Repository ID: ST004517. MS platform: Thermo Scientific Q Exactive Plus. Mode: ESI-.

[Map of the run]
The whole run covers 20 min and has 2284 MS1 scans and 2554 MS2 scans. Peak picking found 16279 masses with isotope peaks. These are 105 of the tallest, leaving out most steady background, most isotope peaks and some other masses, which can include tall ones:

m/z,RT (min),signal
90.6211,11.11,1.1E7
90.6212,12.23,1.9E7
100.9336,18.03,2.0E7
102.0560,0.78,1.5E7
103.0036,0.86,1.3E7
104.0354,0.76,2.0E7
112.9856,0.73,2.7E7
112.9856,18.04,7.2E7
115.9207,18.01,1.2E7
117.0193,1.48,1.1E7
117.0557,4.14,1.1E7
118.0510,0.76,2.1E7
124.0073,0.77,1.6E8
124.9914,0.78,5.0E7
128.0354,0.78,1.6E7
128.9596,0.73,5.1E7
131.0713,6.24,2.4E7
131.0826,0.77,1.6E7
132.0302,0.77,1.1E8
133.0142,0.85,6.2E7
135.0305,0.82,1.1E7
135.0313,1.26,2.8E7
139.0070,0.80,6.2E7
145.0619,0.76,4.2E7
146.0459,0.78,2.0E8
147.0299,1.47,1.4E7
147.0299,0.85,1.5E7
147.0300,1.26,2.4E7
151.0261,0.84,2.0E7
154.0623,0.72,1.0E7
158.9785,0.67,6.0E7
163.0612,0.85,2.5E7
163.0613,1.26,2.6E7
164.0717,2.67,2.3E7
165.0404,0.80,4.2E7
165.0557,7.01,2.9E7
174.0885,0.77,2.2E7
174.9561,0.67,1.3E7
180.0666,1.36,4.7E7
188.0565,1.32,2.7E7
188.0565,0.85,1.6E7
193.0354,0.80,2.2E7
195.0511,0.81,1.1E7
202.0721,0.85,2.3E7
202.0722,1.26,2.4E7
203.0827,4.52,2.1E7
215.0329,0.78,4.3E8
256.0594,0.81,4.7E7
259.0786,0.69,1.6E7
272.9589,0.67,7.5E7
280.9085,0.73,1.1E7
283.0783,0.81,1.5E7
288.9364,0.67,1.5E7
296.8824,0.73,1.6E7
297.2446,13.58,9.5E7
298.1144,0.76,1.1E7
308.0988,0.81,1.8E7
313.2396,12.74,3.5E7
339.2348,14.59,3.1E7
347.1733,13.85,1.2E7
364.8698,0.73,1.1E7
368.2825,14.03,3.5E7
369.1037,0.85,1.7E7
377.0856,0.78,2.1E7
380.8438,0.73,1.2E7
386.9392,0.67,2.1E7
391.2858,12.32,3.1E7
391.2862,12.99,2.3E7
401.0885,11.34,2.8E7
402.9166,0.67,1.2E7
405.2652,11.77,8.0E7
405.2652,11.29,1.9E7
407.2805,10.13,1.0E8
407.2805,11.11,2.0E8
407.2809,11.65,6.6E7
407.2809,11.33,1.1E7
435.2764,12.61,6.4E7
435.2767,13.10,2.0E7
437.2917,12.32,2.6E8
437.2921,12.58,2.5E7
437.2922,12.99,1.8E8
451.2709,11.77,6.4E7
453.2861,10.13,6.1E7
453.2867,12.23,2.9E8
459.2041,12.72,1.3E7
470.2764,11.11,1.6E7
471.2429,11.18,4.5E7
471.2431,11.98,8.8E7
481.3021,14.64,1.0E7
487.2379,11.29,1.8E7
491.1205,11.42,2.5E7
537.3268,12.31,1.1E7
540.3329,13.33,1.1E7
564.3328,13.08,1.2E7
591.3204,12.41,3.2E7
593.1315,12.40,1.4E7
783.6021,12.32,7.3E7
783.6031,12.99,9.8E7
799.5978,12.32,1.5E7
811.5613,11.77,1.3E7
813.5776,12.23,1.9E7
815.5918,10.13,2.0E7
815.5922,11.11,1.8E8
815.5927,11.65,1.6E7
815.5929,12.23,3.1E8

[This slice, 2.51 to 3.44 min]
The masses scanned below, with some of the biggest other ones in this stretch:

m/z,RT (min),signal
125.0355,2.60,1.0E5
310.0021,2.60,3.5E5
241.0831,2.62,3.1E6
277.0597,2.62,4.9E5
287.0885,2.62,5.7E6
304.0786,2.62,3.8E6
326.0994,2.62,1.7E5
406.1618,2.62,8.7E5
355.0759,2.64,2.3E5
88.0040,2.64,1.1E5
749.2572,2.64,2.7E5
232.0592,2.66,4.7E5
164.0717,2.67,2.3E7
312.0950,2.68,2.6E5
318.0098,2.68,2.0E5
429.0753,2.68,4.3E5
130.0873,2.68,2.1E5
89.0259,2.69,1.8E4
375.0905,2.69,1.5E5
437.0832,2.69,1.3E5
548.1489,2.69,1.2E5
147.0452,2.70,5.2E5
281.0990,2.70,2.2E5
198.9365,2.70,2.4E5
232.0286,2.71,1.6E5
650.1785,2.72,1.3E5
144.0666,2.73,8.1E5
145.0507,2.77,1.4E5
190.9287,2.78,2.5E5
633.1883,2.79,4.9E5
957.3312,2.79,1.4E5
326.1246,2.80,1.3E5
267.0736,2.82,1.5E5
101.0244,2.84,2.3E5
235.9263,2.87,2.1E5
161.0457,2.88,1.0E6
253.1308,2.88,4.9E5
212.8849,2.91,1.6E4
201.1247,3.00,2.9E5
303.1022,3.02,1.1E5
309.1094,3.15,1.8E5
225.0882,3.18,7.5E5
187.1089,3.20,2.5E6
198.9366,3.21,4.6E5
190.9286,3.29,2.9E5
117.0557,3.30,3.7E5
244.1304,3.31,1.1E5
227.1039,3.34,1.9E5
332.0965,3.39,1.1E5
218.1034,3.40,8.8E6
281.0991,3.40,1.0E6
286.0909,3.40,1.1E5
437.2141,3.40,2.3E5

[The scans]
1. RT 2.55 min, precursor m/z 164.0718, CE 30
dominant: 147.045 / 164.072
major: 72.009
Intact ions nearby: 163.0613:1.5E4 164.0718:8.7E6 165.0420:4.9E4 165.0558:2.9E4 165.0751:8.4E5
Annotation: Phenylalanine, NC(Cc1ccccc1)C(=O)O or a close isomer (C9H11NO2, [M-H]-). Likely class: Carboxylic acids and derivatives.
Assigned peaks: 72.009: C2H2NO2- (loss of C7H8); 147.045: C9H7O2- (loss of NH3); 164.072: precursor
Chance of each structure for C9H11NO2 [M-H]-: Phenylalanine, NC(Cc1ccccc1)C(=O)O: 48%; something else: 52%

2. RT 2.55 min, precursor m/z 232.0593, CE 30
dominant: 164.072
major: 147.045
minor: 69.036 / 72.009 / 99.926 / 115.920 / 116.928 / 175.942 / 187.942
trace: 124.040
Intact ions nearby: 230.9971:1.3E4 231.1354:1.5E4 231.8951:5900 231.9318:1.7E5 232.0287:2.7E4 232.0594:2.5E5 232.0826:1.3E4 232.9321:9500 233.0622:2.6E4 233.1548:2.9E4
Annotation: Appears at about the same time as scan 1, and the two masses fit one molecule, C9H11NO2, as [M-H]- there and [M-H+HCOONa]- here. [M-H+HCOONa]- of C9H11NO2, probably Phenylalanine, NC(Cc1ccccc1)C(=O)O. Likely class: Carboxylic acids and derivatives. Another ion of the same compound would help confirm this.
Assigned peaks: 72.009: C2H2NO2-; 124.040: C6H6NO2-; 147.045: C9H7O2- (*C(Cc1ccccc1)C(=O)O); 164.072: C9H10NO2- (loss of CHNaO2)

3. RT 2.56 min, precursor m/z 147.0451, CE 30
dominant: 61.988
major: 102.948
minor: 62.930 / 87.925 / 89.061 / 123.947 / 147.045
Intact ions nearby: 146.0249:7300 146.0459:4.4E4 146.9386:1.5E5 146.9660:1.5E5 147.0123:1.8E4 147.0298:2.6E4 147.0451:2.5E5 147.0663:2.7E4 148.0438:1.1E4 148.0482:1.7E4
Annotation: Comes out with scan 1, which has this ion among its fragments, so it may be a piece broken off in the ion source. Going by this scan only: Tentative composition C9H7O2-. Much of the strong signal is not assigned to this ion. The spectrum may be mixed.

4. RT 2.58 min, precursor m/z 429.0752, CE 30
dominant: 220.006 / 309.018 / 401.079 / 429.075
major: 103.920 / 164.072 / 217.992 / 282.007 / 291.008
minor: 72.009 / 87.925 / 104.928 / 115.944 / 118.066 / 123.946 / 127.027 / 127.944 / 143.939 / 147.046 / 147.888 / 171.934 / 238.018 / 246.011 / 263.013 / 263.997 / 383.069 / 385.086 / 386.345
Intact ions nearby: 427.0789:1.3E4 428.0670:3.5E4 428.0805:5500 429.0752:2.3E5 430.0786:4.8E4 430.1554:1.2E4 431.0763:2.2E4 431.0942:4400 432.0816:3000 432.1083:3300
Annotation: Losses from the precursor: CO to 401.079, CO2 to 385.086, CH2O2 to 383.069. Formula: undetermined. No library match.

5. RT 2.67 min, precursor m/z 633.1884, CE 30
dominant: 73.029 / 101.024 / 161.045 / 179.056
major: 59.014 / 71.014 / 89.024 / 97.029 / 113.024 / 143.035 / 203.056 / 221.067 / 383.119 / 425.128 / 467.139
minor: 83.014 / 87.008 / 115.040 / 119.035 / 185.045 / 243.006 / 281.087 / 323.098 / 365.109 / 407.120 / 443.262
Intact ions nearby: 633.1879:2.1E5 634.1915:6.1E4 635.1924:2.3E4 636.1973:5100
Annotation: C23H37O20-; most likely C22H36O18 as [M+HCOO]-. No structure assigned. Likely class: Organooxygen compounds.
Assigned peaks: 59.014: C2H3O2-; 71.014: C3H3O2-; 73.029: C3H5O2-; 83.014: C4H3O2-; 87.008: C3H3O3-; 89.024: C3H5O3-; 97.029: C5H5O2-; 101.024: C4H5O3-; 113.024: C5H5O3-; 115.040: C5H7O3-; 119.035: C4H7O4-; 143.035: C6H7O4-; 161.045: C6H9O5-; 179.056: C6H11O6-; 185.045: C8H9O5-; 203.056: C8H11O6-; 221.067: C8H13O7-; 281.087: C10H17O9-; 323.098: C12H19O10-; 365.109: C14H21O11-; 383.119: C14H23O12-; 407.120: C16H23O12-; 467.139: C18H27O14-

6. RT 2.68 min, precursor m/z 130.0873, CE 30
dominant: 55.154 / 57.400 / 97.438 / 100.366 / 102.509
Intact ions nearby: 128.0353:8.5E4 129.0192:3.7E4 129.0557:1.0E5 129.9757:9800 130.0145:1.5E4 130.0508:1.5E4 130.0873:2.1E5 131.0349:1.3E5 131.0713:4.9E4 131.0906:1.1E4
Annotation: Ion formula C6H12NO2-; adduct and structure open. A better scan would help confirm this. Much of the strong signal is not assigned to this ion.

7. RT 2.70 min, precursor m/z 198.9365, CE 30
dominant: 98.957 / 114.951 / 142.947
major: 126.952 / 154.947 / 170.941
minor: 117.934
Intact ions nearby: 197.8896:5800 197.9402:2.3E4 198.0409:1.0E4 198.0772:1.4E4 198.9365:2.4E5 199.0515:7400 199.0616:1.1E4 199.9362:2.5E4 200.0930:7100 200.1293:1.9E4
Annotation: Likely inorganic or metal-containing ion.

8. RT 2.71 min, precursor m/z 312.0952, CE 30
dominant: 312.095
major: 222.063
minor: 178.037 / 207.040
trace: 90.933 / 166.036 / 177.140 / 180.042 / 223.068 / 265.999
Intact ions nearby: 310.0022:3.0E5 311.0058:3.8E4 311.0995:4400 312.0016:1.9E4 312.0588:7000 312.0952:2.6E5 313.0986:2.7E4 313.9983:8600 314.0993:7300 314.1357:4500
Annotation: Tentatively COC1C(O)C(CO)OC1n1c(=O)[nH]c2c(=O)[nH]c(N)nc21 or a related isomer (C11H15N5O6, [M-H]-). Likely class: Purine nucleosides.
Assigned peaks: 178.037: C6H4N5O2-; 207.040: C7H5N5O3-•; 222.063: C8H8N5O3- (loss of C3H6O3); 312.095: precursor
Chance of each structure for C11H15N5O6 [M-H]-: COC1C(O)C(CO)OC1n1c(=O)[nH]c2c(=O)[nH]c(N)nc21: 41%; CC1(O)C(O)C(CO)OC1n1c(=O)[nH]c2c(=O)[nH]c(N)nc21: 6%; CC1(O)C(O)C(CO)OC1(O)c1cnc2c(=O)[nH]c(N)nn12: 4%; COC12N=CN(C3OC(CO)C(O)C3O)C1=NC(=N)NC2=O: 3%; Nc1nc2c([nH]c(=O)n2CC2OC(CO)C(O)C2O)c(=O)[nH]1: 3%; something else: 43%

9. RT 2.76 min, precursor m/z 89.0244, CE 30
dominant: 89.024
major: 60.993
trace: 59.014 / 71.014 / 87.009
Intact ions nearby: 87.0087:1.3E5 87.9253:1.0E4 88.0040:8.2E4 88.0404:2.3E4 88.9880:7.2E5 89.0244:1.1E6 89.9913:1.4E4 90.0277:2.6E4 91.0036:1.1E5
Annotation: [M-H]- of C3H6O3; probably Dihydroxyacetone, O=C(CO)CO or a near isomer.
Assigned peaks: 59.014: C2H3O2- (loss of CH2O); 60.993: CHO3- (loss of C2H4); 71.014: C3H3O2- (loss of H2O); 89.024: precursor
Chance of each structure for C3H6O3 [M-H]-: Dihydroxyacetone, O=C(CO)CO: 35%; Lactic acid, CC(O)C(=O)O: 15%; 3-hydroxypropionic acid, O=C(O)CCO: 7%; something else: 43%

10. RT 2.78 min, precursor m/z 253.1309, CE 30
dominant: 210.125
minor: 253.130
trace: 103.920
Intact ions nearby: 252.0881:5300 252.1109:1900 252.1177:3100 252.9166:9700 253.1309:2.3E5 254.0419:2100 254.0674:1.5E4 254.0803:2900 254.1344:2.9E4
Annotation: C11H17N4O3-; most likely C11H18N4O3 as [M-H]-. No structure assigned.
Assigned peaks: 210.125: C10H16N3O2- (loss of HNCO); 253.130: precursor
Chance of each structure for C11H18N4O3 [M-H]-: NC(=O)CN1CCC(NC(=O)C2CCCN2)C1=O: 7%; NC(=O)NCCCC1NC(=O)C2CCCN2C1=O (in silico): 3%; something else: 90%

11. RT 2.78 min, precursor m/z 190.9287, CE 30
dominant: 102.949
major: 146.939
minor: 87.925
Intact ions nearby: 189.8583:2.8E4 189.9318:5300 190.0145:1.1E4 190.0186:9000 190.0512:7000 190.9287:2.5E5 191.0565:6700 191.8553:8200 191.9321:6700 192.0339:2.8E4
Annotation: Likely inorganic or metal-containing ion.

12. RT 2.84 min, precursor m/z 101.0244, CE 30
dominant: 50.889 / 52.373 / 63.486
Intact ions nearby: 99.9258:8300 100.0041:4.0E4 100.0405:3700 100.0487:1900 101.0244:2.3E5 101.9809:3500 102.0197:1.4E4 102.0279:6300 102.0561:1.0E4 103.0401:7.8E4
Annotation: Tentative composition C4H5O3-. A better scan would help confirm this. Much of the strong signal is not assigned to this ion.

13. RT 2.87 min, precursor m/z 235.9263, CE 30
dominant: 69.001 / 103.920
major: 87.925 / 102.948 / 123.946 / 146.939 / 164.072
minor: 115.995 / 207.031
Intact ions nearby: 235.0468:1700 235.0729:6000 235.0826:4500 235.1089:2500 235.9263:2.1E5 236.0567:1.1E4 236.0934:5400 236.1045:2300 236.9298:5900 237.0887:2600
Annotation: Likely inorganic or metal-containing ion.

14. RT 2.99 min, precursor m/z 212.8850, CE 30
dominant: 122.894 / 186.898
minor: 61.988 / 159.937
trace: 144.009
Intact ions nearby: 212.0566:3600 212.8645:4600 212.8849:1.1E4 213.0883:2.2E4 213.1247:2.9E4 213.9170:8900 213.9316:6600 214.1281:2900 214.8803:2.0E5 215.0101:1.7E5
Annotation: Likely inorganic or metal-containing ion. The spectrum may be mixed.

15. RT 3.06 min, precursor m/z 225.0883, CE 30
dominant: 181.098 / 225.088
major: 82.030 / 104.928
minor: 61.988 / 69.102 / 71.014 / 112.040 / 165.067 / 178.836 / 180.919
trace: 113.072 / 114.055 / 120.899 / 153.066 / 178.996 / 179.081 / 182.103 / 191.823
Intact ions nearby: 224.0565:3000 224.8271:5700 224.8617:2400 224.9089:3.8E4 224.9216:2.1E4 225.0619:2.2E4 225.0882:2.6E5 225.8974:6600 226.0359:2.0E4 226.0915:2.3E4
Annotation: Ion formula C10H13N2O4-; adduct and structure open. Likely class: Carboxylic acids and derivatives.
Assigned peaks: 71.014: C3H3O2-; 82.030: C4H4NO-; 112.040: C5H6NO2-; 113.072: C5H9N2O-; 114.055: C5H8NO2-; 153.066: C7H9N2O2- (loss of C3H4O2); 165.067: C8H9N2O2- (loss of C2H4O2); 181.098: C9H13N2O2- (loss of CO2); 225.088: precursor

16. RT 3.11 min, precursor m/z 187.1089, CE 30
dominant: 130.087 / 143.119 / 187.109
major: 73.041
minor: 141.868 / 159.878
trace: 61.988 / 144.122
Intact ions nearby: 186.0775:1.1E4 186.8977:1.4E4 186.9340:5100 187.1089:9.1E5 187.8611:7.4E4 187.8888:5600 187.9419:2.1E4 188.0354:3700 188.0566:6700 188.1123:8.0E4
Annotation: Level 2: Gly-Leu | C8H16N2O3 | [M-H]- | CC(C)CC(NC(=O)CN)C(=O)O The isomer Gly-Ile (CCC(C)C(NC(=O)CN)C(=O)O) fits about as well. Compound class: Carboxylic acids and derivatives.
Assigned peaks: 73.041: C2H5N2O-; 130.087: C6H12NO2- (loss of C2H3NO); 143.119: C7H15N2O- (loss of CO2); 187.109: precursor

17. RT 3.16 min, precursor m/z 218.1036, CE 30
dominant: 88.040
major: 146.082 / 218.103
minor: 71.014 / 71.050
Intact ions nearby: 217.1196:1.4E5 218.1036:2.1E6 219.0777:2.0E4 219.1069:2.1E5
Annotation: [M-H]- of pantothenic acid (C9H17NO5); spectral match. CC(C)(CO)C(O)C(=O)NCCC(=O)O. Class: Organic oxygen compounds / Organooxygen compounds.
Assigned peaks: 71.014: C3H3O2-; 71.050: C4H7O- (*C(C)(C)CO); 88.040: C3H6NO2-; 146.082: C6H12NO3- (*NC(=O)C(O)C(C)(C)CO); 218.103: precursor

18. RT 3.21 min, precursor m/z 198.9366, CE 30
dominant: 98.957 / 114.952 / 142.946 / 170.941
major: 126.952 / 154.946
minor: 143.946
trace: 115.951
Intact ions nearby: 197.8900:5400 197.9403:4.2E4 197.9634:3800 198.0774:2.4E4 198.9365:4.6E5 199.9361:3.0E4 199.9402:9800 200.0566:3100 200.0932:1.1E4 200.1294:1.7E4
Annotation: Likely inorganic or metal-containing ion.

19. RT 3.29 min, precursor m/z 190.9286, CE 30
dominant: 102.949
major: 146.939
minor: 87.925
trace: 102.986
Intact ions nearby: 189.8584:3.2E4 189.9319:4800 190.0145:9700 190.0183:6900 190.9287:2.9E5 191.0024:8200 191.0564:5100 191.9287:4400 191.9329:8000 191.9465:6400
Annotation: Likely inorganic or metal-containing ion.

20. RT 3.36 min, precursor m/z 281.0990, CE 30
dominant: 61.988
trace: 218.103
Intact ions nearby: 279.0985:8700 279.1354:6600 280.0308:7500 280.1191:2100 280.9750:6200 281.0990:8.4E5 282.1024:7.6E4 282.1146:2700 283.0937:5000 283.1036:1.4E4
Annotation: This mass peaks at the same time as that of scan 17, and the two masses fit one molecule, C9H17NO5, as [M-H]- there and [M+NO3]- here. So this ion is probably C9H17N2O8-.

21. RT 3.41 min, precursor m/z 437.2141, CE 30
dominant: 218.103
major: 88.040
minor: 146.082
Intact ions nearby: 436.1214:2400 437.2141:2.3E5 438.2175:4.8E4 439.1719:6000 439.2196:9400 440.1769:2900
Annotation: This mass peaks at the same time as that of scan 17, and together they fit one molecule, C9H17NO5, as [M-H]- there and [2M-H]- here. The ion is then C18H33N2O10-.
Assigned peaks: 88.040: C3H6NO2-; 146.082: C6H12NO3-; 218.103: C9H16NO5-

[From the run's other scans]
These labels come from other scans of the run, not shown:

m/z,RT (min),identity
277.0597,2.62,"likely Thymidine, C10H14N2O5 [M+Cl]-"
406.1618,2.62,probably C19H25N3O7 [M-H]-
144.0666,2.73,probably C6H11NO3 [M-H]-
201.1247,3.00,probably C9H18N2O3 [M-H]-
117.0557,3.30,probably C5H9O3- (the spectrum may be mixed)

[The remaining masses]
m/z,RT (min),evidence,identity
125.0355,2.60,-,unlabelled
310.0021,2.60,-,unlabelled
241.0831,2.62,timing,probably [M-H]- of the molecule that gives 277.0597 (likely Thymidine)
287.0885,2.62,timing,probably [M+HCOO]- of the molecule that gives 277.0597 (likely Thymidine)
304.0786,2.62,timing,probably [M+NO3]- of the molecule that gives 277.0597 (likely Thymidine)
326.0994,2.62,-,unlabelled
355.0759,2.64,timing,probably [M+CF3COO]- of the molecule that gives 277.0597 (likely Thymidine)
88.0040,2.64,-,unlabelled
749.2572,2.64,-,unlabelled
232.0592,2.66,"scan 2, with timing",probably [M-H+HCOONa]- of the molecule that gives 164.0717 (Phenylalanine or an isomer)
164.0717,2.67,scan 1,"Phenylalanine or an isomer, C9H11NO2 [M-H]-"
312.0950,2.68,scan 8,"tentatively COC1C(O)C(CO)OC1n1c(=O)[nH]c2c(=O)[nH]c(N)nc21 or an isomer, C11H15N5O6 [M-H]-"
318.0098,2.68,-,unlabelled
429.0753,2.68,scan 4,unlabelled
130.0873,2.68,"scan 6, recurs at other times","probably C6H12NO2- (the spectrum may be mixed) (perhaps background, or a peak's tail)"
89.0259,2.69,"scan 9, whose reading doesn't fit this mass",unlabelled
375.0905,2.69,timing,probably [M+NO3]- of the molecule that gives 312.0950 (C11H15N5O6)
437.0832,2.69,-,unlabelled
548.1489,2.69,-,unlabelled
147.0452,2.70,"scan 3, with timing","C9H7O2-, probably an in-source fragment of the molecule that gives 164.0717 (Phenylalanine or an isomer)"
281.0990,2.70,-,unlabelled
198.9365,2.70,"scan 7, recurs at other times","probably an inorganic or metal-containing ion (perhaps background, or a peak's tail)"
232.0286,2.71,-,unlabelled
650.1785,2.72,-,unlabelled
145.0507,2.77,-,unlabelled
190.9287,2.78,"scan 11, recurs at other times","probably an inorganic or metal-containing ion (perhaps background, or a peak's tail)"
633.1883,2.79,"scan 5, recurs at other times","probably C22H36O18 [M+HCOO]- (perhaps background, or a peak's tail)"
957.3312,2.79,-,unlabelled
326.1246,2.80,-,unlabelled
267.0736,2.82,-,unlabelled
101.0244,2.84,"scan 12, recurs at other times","tentatively C4H5O3- (the spectrum may be mixed) (perhaps background, or a peak's tail)"
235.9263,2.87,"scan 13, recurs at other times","probably an inorganic or metal-containing ion (perhaps background, or a peak's tail)"
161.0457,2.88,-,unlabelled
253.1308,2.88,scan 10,probably C11H18N4O3 [M-H]-
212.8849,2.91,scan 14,probably an inorganic or metal-containing ion
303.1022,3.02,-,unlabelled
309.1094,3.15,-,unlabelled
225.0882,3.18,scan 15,C10H13N2O4-
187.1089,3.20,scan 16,"putatively Gly-Leu or an isomer, C8H16N2O3 [M-H]-"
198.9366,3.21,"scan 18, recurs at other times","probably an inorganic or metal-containing ion (perhaps background, or a peak's tail)"
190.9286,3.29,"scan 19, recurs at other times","probably an inorganic or metal-containing ion (perhaps background, or a peak's tail)"
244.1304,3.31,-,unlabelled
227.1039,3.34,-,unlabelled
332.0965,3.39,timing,probably [M+CF3COO]- of the molecule that gives 218.1034 (putatively pantothenic acid)
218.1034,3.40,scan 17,"putatively pantothenic acid, C9H17NO5 [M-H]-"
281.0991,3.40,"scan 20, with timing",probably [M+NO3]- of the molecule that gives 218.1034 (putatively pantothenic acid)
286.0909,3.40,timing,probably [M-H+HCOONa]- of the molecule that gives 218.1034 (putatively pantothenic acid)
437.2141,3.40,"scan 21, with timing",probably [2M-H]- of the molecule that gives 218.1034 (putatively pantothenic acid)

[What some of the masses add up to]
- At 2.62 min, 5 masses probably come from one molecule, likely Thymidine (C10H14N2O5): 277.0597 [M+Cl]-, 241.0831 [M-H]-, 287.0885 [M+HCOO]-, 304.0786 [M+NO3]- and 355.0759 [M+CF3COO]-.
- At 2.67 min, 3 masses probably come from one molecule, Phenylalanine or an isomer (C9H11NO2): 164.0717 [M-H]-, 232.0592 [M-H+HCOONa]- and 147.0452 fragment.
- At 2.68 min, 2 masses probably come from one molecule, tentatively COC1C(O)C(CO)OC1n1c(=O)[nH]c2c(=O)[nH]c(N)nc21 or an isomer (C11H15N5O6): 312.0950 [M-H]- and 375.0905 [M+NO3]-.
- At 3.40 min, 5 masses probably come from one molecule, putatively pantothenic acid (C9H17NO5): 218.1034 [M-H]-, 281.0991 [M+NO3]-, 286.0909 [M-H+HCOONa]-, 332.0965 [M+CF3COO]- and 437.2141 [2M-H]-.